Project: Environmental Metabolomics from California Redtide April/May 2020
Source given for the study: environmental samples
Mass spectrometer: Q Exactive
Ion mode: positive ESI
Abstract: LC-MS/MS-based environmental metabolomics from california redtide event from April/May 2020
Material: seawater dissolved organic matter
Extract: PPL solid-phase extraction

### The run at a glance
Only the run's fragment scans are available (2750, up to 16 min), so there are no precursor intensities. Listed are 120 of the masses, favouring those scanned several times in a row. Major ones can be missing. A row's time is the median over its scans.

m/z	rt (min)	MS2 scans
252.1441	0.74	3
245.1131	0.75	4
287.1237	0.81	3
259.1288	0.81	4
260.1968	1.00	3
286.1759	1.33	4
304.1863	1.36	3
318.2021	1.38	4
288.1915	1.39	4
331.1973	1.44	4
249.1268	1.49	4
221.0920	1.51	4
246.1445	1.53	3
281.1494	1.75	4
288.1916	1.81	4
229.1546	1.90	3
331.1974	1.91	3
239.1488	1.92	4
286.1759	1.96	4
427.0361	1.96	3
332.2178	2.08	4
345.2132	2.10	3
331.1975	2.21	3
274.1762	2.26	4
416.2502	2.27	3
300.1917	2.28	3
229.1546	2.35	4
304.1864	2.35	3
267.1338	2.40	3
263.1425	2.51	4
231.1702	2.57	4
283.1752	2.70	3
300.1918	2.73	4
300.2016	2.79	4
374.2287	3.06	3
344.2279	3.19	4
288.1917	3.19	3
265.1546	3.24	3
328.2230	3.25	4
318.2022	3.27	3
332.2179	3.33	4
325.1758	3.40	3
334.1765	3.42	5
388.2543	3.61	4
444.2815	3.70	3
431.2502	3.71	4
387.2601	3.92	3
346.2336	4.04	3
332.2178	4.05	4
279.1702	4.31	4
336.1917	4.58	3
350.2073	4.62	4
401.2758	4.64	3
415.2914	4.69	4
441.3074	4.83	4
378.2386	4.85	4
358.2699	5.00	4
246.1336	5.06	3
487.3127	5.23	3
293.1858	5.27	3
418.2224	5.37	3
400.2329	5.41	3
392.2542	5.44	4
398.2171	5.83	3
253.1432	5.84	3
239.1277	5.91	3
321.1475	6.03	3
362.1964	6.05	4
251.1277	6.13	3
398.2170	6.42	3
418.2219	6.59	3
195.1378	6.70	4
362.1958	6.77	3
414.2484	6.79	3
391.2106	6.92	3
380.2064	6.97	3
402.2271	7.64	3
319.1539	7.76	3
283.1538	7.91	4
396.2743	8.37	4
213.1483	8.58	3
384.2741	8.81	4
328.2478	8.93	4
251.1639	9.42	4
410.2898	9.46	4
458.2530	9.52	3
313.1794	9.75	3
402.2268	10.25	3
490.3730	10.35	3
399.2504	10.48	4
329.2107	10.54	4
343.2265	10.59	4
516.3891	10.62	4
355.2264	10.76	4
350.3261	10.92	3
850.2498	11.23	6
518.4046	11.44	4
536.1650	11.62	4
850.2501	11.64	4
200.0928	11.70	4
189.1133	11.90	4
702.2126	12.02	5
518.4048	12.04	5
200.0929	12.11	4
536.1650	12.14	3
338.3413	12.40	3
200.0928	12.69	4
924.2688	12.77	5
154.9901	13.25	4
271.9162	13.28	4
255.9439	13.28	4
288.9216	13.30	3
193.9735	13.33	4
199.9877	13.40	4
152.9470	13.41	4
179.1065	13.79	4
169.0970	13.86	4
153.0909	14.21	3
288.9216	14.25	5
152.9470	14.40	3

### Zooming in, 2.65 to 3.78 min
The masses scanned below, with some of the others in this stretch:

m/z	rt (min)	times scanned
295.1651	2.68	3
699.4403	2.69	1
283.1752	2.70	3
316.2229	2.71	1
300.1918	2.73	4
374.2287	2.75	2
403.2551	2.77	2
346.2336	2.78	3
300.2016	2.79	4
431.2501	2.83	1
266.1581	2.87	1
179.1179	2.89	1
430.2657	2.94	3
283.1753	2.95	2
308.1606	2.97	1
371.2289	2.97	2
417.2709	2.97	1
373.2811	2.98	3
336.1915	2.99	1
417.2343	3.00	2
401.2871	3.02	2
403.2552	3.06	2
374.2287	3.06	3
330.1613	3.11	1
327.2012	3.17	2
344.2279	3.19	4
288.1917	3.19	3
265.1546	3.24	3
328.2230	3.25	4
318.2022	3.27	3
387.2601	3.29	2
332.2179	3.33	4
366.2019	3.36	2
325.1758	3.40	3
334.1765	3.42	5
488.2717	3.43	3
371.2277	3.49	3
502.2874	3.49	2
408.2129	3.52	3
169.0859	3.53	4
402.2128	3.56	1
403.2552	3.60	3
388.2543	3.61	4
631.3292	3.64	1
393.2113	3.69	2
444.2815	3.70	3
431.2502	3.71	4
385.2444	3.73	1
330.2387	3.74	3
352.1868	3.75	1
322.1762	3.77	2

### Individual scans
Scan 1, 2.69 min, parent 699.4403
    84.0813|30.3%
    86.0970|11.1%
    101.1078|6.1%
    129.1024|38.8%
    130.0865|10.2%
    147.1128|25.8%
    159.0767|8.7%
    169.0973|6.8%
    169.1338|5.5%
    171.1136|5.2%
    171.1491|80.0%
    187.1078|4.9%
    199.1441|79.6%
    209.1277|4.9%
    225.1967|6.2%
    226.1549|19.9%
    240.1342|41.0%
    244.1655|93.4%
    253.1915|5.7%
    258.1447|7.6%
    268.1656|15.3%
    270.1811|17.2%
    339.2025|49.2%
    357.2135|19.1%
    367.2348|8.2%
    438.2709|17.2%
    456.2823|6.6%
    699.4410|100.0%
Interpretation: Likely formula C32H58N8O9 ([M+H]+, ion C32H59N8O9+).
Fragment ions:
- 84.0813 C5H10N+
- 86.0970 C5H12N+
- 101.1078 C5H13N2+
- 129.1024 C6H13N2O+
- 130.0865 C6H12NO2+
- 147.1128 C6H15N2O2+
- 159.0767 C6H11N2O3+
- 169.0973 C8H13N2O2+
- 169.1338 C9H17N2O+
- 171.1136 C8H15N2O2+
- 171.1491 C9H19N2O+
- 187.1078 C8H15N2O3+
- 199.1441 C10H19N2O2+
- 225.1967 C13H25N2O+
- 226.1549 C11H20N3O2+
- 240.1342 C11H18N3O3+
- 244.1655 C11H22N3O3+
- 253.1915 C14H25N2O2+
- 258.1447 C11H20N3O4+
- 268.1656 C13H22N3O3+
- 270.1811 C13H24N3O3+
- 456.2823 C21H38N5O6+
- 699.4410 C32H59N8O9+ (precursor)

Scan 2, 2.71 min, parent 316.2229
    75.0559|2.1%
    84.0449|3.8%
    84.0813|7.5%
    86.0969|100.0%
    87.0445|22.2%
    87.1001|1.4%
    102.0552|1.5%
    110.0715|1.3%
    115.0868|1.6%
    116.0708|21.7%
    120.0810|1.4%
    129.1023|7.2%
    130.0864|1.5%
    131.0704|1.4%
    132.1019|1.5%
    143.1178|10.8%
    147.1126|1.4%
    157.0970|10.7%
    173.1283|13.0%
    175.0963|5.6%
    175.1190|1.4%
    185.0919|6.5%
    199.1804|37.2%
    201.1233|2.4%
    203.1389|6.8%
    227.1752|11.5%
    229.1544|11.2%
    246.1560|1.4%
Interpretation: Likely formula C15H29N3O4 ([M+H]+, ion C15H30N3O4+).
Possible structures for C15H29N3O4 [M+H]+ (probability):
- Leu-Leu-Ala, CC(C)CC(N)C(=O)NC(CC(C)C)C(=O)NC(C)C(=O)O, p=13%
- Leu-Ile-Ala, CCC(C)C(NC(=O)C(N)CC(C)C)C(=O)NC(C)C(=O)O, p=6%
- Ile-Leu-Ala, CCC(C)C(N)C(=O)NC(CC(C)C)C(=O)NC(C)C(=O)O, p=5%
- Ile-Ile-Ala, CCC(C)C(N)C(=O)NC(C(=O)NC(C)C(=O)O)C(C)CC, p=4%
- other, p=72%
Fragment ions:
- 84.0813 C5H10N+
- 86.0969 C5H12N+
- 87.0445 C4H7O2+
- 116.0708 C5H10NO2+
- 129.1023 C6H13N2O+
- 143.1178 C7H15N2O+
- 157.0970 C7H13N2O2+
- 173.1283 C8H17N2O2+
- 175.0963 C8H15O4+
- 185.0919 C8H13N2O3+
- 199.1804 C11H23N2O+
- 203.1389 C9H19N2O3+
- 227.1752 C12H23N2O2+ (C3H7NO2 lost)
- 229.1544 C11H21N2O3+ (C4H9NO lost)

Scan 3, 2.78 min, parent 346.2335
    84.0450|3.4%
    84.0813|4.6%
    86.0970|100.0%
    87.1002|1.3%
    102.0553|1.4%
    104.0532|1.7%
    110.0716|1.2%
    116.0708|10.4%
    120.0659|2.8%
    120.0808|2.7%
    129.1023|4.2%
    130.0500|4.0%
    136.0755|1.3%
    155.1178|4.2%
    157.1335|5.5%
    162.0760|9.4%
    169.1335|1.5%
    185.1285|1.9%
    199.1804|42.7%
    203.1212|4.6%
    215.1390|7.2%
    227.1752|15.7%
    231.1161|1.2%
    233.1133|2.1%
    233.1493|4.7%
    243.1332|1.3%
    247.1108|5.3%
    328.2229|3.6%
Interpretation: Likely formula C16H31N3O5 ([M+H]+, ion C16H32N3O5+).
Fragment ions:
- 84.0813 C5H10N+
- 86.0970 C5H12N+
- 116.0708 C5H10NO2+
- 129.1023 C6H13N2O+
- 155.1178 C8H15N2O+
- 157.1335 C8H17N2O+
- 162.0760 C6H12NO4+
- 199.1804 C11H23N2O+
- 215.1390 C10H19N2O3+
- 227.1752 C12H23N2O2+
- 233.1493 C10H21N2O4+

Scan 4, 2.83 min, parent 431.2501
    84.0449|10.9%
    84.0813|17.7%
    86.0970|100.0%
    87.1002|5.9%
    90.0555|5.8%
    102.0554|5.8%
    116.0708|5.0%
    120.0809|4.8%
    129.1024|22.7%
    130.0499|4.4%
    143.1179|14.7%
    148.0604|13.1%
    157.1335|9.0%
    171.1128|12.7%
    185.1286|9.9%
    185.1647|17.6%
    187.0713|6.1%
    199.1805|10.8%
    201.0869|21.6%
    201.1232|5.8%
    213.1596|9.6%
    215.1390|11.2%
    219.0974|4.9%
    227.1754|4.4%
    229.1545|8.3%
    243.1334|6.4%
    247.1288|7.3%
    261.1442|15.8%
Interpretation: Likely formula C19H34N4O7 ([M+H]+, ion C19H35N4O7+). Likely class: Polypeptides.
Fragment ions:
- 84.0449 C4H6NO+
- 84.0813 C5H10N+
- 86.0970 C5H12N+
- 90.0555 C3H8NO2+
- 102.0554 C4H8NO2+
- 116.0708 C5H10NO2+
- 120.0809 C8H10N+
- 129.1024 C6H13N2O+
- 130.0499 C5H8NO3+
- 143.1179 C7H15N2O+
- 148.0604 C5H10NO4+
- 157.1335 C8H17N2O+
- 171.1128 C8H15N2O2+
- 185.1286 C9H17N2O2+
- 185.1647 C10H21N2O+
- 187.0713 C7H11N2O4+
- 199.1805 C11H23N2O+
- 201.0869 C8H13N2O4+
- 201.1232 C9H17N2O3+
- 213.1596 C11H21N2O2+
- 215.1390 C10H19N2O3+
- 219.0974 C8H15N2O5+
- 227.1754 C12H23N2O2+
- 229.1545 C11H21N2O3+
- 243.1334 C11H19N2O4+
- 247.1288 C10H19N2O5+
- 261.1442 C11H21N2O5+

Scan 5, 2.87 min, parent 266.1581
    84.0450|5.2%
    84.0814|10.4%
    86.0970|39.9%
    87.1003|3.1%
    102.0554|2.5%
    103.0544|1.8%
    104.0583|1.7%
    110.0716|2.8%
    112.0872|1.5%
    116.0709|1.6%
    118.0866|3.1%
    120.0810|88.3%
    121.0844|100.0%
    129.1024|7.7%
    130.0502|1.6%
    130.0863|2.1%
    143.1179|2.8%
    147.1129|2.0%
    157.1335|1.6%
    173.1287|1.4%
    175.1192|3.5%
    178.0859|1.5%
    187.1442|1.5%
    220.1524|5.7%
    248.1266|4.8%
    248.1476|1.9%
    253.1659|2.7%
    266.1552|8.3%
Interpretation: Tentative composition C14H21N2O3+. What was isolated is the M+1 isotope of that ion.

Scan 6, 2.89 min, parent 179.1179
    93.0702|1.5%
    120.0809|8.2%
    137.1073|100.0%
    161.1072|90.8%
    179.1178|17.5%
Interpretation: Composition C10H15N2O+; not identified further.
Fragment ions:
- 120.0809 C8H10N+ (C2H5NO lost)
- 137.1073 C8H13N2+ (C2H2O lost)
- 161.1072 C10H13N2+ (H2O lost)
- 179.1178 C10H15N2O+ (precursor)

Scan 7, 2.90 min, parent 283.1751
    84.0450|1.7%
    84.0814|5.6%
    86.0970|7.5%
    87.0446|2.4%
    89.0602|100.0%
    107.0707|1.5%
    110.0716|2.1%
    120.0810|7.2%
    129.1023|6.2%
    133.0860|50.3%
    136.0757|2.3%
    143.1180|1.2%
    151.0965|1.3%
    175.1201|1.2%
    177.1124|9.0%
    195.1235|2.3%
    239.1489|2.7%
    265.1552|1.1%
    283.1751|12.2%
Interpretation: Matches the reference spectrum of Hexaethylene glycol. Formula C12H26O7, ion [M+H]+, structure OCCOCCOCCOCCOCCOCCO.
Fragment ions:
- 87.0446 C4H7O2+
- 89.0602 C4H9O2+
- 151.0965 C6H15O4+
- 177.1124 C8H17O4+
- 195.1235 C8H19O5+ (C4H8O2 lost)
- 239.1489 C10H23O6+ (C2H4O lost)
- 283.1751 C12H27O7+ (precursor)

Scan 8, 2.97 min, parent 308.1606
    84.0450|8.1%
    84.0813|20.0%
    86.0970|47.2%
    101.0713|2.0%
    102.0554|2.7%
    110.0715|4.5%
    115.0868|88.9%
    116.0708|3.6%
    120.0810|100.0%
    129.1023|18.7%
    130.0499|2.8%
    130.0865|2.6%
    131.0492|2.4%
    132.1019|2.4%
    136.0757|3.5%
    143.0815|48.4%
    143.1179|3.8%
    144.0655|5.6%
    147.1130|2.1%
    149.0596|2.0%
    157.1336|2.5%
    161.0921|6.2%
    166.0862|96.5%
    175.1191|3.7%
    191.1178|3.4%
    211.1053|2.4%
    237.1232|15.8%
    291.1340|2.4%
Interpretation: Likely formula C15H21N3O4 ([M+H]+, ion C15H22N3O4+).
Fragment ions:
- 84.0450 C4H6NO+
- 84.0813 C5H10N+
- 86.0970 C5H12N+
- 110.0715 C5H8N3+
- 115.0868 C5H11N2O+
- 120.0810 C8H10N+
- 129.1023 C6H13N2O+
- 143.0815 C6H11N2O2+
- 144.0655 C6H10NO3+
- 161.0921 C6H13N2O3+
- 166.0862 C9H12NO2+
- 237.1232 C12H17N2O3+ (C3H5NO lost)

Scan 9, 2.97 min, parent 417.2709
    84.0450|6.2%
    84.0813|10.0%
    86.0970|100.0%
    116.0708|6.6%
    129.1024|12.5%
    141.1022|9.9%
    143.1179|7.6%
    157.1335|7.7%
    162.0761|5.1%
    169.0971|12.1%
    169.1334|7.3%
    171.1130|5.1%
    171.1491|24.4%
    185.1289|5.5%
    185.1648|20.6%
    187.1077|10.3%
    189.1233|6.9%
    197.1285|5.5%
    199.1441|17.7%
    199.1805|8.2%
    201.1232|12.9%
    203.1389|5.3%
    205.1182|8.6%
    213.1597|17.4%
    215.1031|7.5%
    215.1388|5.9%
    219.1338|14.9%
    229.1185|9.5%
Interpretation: Likely formula C19H36N4O6 ([M+H]+, ion C19H37N4O6+).
Fragment ions:
- 84.0450 C4H6NO+
- 84.0813 C5H10N+
- 86.0970 C5H12N+
- 116.0708 C5H10NO2+
- 129.1024 C6H13N2O+
- 141.1022 C7H13N2O+
- 143.1179 C7H15N2O+
- 157.1335 C8H17N2O+
- 162.0761 C6H12NO4+
- 169.0971 C8H13N2O2+
- 169.1334 C9H17N2O+
- 171.1130 C8H15N2O2+
- 171.1491 C9H19N2O+
- 185.1289 C9H17N2O2+
- 185.1648 C10H21N2O+
- 187.1077 C8H15N2O3+
- 189.1233 C8H17N2O3+
- 197.1285 C10H17N2O2+
- 199.1441 C10H19N2O2+
- 199.1805 C11H23N2O+
- 201.1232 C9H17N2O3+
- 203.1389 C9H19N2O3+
- 205.1182 C8H17N2O4+
- 213.1597 C11H21N2O2+
- 215.1031 C9H15N2O4+
- 215.1388 C10H19N2O3+
- 219.1338 C9H19N2O4+
- 229.1185 C10H17N2O4+

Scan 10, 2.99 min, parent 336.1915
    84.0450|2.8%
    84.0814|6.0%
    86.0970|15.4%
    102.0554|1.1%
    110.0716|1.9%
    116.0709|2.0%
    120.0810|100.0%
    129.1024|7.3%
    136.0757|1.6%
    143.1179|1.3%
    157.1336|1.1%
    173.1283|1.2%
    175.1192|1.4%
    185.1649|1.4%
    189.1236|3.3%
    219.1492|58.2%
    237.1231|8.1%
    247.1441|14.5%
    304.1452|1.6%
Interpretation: Tentatively Ala-Val-Phe, CC(N)C(=O)NC(C(=O)NC(Cc1ccccc1)C(=O)O)C(C)C or a related isomer (C17H25N3O4, [M+H]+).
Fragment ions:
- 84.0814 C5H10N+
- 86.0970 C5H12N+
- 120.0810 C8H10N+
- 129.1024 C6H13N2O+
- 219.1492 C13H19N2O+
- 237.1231 C12H17N2O3+ (C5H9NO lost)
- 247.1441 C14H19N2O2+ (C3H7NO2 lost)

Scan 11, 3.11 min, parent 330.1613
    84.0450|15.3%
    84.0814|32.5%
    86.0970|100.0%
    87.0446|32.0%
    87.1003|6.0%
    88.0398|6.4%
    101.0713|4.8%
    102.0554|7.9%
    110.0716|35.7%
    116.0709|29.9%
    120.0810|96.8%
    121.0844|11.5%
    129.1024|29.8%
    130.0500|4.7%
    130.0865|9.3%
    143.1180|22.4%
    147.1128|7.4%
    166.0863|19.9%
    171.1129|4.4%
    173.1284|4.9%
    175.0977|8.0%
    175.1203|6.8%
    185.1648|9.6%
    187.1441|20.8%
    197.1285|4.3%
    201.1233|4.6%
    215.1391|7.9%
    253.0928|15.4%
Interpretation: By mass alone: 147.1128 C6H15N2O2+, 143.1180 C7H15N2O+, 130.0865 C6H12NO2+, 129.1024 C6H13N2O+, 120.0810 C8H10N+, 116.0709 C5H10NO2+, 110.0716 C5H8N3+, 102.0554 C4H8NO2+, 88.0398 C3H6NO2+, 87.0446 C4H7O2+, 86.0970 C5H12N+, 84.0814 C5H10N+, 84.0450 C4H6NO+. Possible markers: 120.0810 (phenylalanine immonium), 110.0716 (histidine immonium), 86.0970 (leucine or isoleucine immonium). Candidate ion formulas, none certain: C18H21FN3O2+ 0.15.

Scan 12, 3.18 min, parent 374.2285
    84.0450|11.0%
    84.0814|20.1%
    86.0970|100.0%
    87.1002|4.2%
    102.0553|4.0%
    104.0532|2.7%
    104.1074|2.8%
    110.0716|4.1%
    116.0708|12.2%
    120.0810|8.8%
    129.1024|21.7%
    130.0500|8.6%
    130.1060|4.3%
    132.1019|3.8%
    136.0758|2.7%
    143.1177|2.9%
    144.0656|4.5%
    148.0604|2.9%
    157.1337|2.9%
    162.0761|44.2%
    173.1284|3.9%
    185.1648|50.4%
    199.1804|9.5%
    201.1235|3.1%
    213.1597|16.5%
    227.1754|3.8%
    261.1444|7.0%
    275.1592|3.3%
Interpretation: Likely formula C17H31N3O6 ([M+H]+, ion C17H32N3O6+).
Fragment ions:
- 84.0450 C4H6NO+
- 84.0814 C5H10N+
- 86.0970 C5H12N+
- 110.0716 C5H8N3+
- 116.0708 C5H10NO2+
- 120.0810 C8H10N+
- 129.1024 C6H13N2O+
- 130.0500 C5H8NO3+
- 144.0656 C6H10NO3+
- 162.0761 C6H12NO4+
- 185.1648 C10H21N2O+
- 199.1804 C11H23N2O+
- 213.1597 C11H21N2O2+
- 261.1444 C11H21N2O5+

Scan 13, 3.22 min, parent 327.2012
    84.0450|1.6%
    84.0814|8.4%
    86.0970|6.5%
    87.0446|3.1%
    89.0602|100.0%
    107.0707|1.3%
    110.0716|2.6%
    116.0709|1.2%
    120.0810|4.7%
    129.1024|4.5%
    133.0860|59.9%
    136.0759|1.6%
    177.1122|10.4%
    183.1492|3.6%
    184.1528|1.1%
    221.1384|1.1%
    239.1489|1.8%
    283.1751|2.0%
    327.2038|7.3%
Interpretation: Composition C14H31O8+; not identified further. Likely class: Organooxygen compounds.
Fragment ions:
- 89.0602 C4H9O2+
- 177.1122 C8H17O4+
- 327.2038 C14H31O8+ (precursor)

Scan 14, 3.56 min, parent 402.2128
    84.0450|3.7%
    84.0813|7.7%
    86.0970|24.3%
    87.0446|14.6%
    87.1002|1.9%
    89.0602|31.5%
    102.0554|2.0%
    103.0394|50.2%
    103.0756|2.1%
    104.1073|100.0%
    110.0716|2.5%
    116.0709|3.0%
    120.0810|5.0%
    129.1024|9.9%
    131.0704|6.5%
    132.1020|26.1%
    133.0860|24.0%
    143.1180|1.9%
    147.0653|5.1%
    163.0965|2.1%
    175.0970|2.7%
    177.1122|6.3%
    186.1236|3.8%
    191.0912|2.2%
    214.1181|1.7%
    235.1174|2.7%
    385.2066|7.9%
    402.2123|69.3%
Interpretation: By mass alone: 147.0653 C6H11O4+, 132.1020 C6H14NO2+, 131.0704 C6H11O3+, 129.1024 C6H13N2O+, 104.1073 C5H14NO+, 103.0394 C4H7O3+, 89.0602 C4H9O2+, 87.0446 C4H7O2+, 86.0970 C5H12N+, 84.0813 C5H10N+. Possible markers: 104.1073 (choline), 89.0602 (polyethylene glycol unit), 86.0970 (leucine or isoleucine immonium). Candidate ion formulas, none certain: C19H32NO8+ 0.26; C20H28N5O4+ 0.20.

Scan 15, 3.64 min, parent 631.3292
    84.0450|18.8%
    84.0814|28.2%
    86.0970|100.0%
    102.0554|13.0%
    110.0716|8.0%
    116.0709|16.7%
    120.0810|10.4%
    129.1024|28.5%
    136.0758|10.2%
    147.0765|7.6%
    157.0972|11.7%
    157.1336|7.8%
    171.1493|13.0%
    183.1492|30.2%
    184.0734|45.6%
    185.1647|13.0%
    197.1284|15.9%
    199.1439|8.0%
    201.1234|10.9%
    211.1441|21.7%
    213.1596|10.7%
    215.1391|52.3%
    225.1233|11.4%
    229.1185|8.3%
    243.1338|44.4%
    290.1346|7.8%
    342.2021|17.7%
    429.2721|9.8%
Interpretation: By mass alone: 171.1493 C9H19N2O+, 157.1336 C8H17N2O+, 157.0972 C7H13N2O2+, 147.0765 C5H11N2O3+, 136.0758 C8H10NO+, 129.1024 C6H13N2O+, 120.0810 C8H10N+, 116.0709 C5H10NO2+, 110.0716 C5H8N3+, 102.0554 C4H8NO2+, 86.0970 C5H12N+, 84.0814 C5H10N+, 84.0450 C4H6NO+. Possible markers: 84.0814 (lysine or pipecolate immonium), 84.0450 (glutamate or glutamine fragment).

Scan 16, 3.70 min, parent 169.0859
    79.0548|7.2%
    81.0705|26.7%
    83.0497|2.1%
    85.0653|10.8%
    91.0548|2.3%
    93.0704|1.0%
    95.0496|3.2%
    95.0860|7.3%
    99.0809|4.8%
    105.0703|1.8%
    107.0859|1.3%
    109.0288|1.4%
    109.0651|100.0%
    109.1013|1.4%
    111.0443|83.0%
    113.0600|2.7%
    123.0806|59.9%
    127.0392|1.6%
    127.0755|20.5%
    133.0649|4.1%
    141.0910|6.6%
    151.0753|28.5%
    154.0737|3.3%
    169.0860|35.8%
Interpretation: Level 3: related to the [M+H-H2O]+ ion of 3-hydroxy-4,6-nonadienoic acid, CCC=CC=CC(O)CC(=O)O, with +O (+15.9949 Da). 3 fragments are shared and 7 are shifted. Ion formula C9H13O3+. Treat the relationship as a lead only.
Fragment ions:
- 79.0548 C6H7+ (C3H6O3 lost)
- 81.0705 C6H9+ (C3H4O3 lost)
- 83.0497 C5H7O+ (C4H6O2 lost)
- 91.0548 C7H7+ (C2H6O3 lost)
- 93.0704 C7H9+ (C2H4O3 lost)
- 95.0496 C6H7O+ (C3H6O2 lost)
- 105.0703 C8H9+ (CH2O2 + H2O lost)
- 107.0859 C8H11+ (CH2O3 lost)
- 109.0651 C7H9O+ (C2H4O2 lost)
- 111.0443 C6H7O2+ (C3H6O lost)
- 123.0806 C8H11O+ (CH2O2 lost)
- 127.0392 C6H7O3+ (C3H6 lost)
- 127.0755 C7H11O2+ (C2H2O lost)
- 133.0649 C9H9O+ (2 H2O lost)
- 151.0753 C9H11O2+ (H2O lost)
- 169.0860 C9H13O3+ (precursor)

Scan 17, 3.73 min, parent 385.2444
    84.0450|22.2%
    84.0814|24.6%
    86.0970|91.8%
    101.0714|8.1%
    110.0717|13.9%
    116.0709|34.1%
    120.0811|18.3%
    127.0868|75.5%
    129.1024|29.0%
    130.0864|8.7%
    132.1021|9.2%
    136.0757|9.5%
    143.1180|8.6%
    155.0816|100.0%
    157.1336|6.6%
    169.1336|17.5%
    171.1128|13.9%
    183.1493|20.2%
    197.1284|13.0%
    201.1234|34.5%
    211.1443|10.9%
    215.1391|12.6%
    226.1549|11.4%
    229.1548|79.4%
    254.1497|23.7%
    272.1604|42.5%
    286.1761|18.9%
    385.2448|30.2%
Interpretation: Likely formula C18H32N4O5 ([M+H]+, ion C18H33N4O5+). Likely class: Polypeptides.
Possible structures for C18H32N4O5 [M+H]+ (probability):
- CCC(C)C(NC(=O)C1CCCN1C(=O)CNC(=O)C(N)C(C)C)C(=O)O (in silico), p=7%
- CC(C)CC(NC(=O)C1CCCN1C(=O)CNC(=O)C(N)C(C)C)C(=O)O (in silico), p=4%
- other, p=89%
Fragment ions:
- 84.0450 C4H6NO+
- 84.0814 C5H10N+
- 86.0970 C5H12N+
- 101.0714 C4H9N2O+
- 110.0717 C5H8N3+
- 116.0709 C5H10NO2+
- 120.0811 C8H10N+
- 127.0868 C6H11N2O+
- 129.1024 C6H13N2O+
- 130.0864 C6H12NO2+
- 132.1021 C6H14NO2+
- 136.0757 C8H10NO+
- 143.1180 C7H15N2O+
- 155.0816 C7H11N2O2+
- 157.1336 C8H17N2O+
- 169.1336 C9H17N2O+
- 171.1128 C8H15N2O2+
- 183.1493 C10H19N2O+
- 197.1284 C10H17N2O2+
- 201.1234 C9H17N2O3+
- 211.1443 C11H19N2O2+
- 215.1391 C10H19N2O3+
- 226.1549 C11H20N3O2+
- 229.1548 C11H21N2O3+
- 254.1497 C12H20N3O3+
- 272.1604 C12H22N3O4+
- 286.1761 C13H24N3O4+ (C5H9NO lost)
- 385.2448 C18H33N4O5+ (precursor)

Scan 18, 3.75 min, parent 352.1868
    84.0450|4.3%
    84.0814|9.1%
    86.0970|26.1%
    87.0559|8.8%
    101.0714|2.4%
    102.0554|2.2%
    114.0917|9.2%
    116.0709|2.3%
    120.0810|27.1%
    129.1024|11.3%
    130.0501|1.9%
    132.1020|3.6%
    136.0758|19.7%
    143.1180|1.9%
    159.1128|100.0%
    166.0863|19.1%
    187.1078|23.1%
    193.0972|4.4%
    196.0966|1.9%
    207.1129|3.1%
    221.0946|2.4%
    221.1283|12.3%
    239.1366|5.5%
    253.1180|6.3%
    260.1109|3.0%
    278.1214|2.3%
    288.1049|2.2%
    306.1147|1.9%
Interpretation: Likely formula C17H25N3O5 ([M+H]+, ion C17H26N3O5+). Likely class: Polypeptides.
Possible structures for C17H25N3O5 [M+H]+ (probability):
- Ser-Val-Phe, CC(C)C(NC(=O)C(N)CO)C(=O)NC(Cc1ccccc1)C(=O)O, p=24%
- Val-Ser-Phe, CC(C)C(N)C(=O)NC(CO)C(=O)NC(Cc1ccccc1)C(=O)O, p=4%
- other, p=72%
Fragment ions:
- 84.0450 C4H6NO+
- 84.0814 C5H10N+
- 86.0970 C5H12N+
- 87.0559 C3H7N2O+
- 114.0917 C6H12NO+
- 120.0810 C8H10N+
- 129.1024 C6H13N2O+
- 136.0758 C8H10NO+
- 159.1128 C7H15N2O2+
- 166.0863 C9H12NO2+
- 187.1078 C8H15N2O3+
- 193.0972 C10H13N2O2+
- 221.1283 C12H17N2O2+
- 253.1180 C12H17N2O4+ (C5H9NO lost)

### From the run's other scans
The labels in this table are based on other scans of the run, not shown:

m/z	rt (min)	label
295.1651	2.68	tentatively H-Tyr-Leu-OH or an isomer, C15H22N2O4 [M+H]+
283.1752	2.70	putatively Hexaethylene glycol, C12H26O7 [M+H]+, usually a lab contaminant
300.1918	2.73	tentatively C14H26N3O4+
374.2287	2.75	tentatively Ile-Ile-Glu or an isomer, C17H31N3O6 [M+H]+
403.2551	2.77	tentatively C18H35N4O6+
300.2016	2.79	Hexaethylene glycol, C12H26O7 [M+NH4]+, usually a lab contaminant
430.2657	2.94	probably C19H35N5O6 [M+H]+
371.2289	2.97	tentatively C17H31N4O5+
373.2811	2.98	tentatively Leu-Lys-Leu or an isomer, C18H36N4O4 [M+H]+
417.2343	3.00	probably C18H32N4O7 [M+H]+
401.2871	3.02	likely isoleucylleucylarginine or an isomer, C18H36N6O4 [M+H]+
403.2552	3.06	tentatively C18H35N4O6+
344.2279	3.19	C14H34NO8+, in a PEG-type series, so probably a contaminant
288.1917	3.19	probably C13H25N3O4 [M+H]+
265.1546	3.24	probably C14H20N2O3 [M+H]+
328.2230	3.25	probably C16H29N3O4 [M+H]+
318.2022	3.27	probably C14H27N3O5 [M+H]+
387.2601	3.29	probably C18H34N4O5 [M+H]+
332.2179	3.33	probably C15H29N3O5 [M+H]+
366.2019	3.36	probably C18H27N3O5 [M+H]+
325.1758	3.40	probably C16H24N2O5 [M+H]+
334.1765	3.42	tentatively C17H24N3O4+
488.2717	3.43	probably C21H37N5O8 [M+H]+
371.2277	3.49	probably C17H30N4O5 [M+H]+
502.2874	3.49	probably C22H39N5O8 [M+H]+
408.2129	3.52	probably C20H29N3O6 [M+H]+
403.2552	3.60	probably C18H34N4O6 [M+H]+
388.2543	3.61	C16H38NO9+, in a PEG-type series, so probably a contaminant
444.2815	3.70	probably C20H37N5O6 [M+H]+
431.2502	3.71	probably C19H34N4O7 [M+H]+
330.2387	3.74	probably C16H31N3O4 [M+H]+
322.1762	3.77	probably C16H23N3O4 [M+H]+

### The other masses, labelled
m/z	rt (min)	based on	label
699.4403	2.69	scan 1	probably C32H58N8O9 [M+H]+
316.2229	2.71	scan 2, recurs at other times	probably C15H29N3O4 [M+H]+ (perhaps background, or a peak's tail)
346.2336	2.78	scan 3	probably C16H31N3O5 [M+H]+
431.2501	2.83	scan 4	probably C19H34N4O7 [M+H]+
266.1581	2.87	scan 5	perhaps an isotope peak of C14H21N2O3+
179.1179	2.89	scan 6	C10H15N2O+
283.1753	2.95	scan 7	putatively Hexaethylene glycol, C12H26O7 [M+H]+, usually a lab contaminant
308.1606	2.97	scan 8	probably C15H21N3O4 [M+H]+
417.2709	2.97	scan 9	probably C19H36N4O6 [M+H]+
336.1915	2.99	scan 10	tentatively Ala-Val-Phe or an isomer, C17H25N3O4 [M+H]+
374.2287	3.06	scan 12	probably C17H31N3O6 [M+H]+
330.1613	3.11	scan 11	unlabelled
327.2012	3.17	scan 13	C14H31O8+
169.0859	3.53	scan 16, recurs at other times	C9H13O3+ (perhaps background, or a peak's tail)
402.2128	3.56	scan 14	unlabelled
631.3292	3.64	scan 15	unlabelled
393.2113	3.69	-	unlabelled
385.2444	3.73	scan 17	probably C18H32N4O5 [M+H]+
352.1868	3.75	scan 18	probably C17H25N3O5 [M+H]+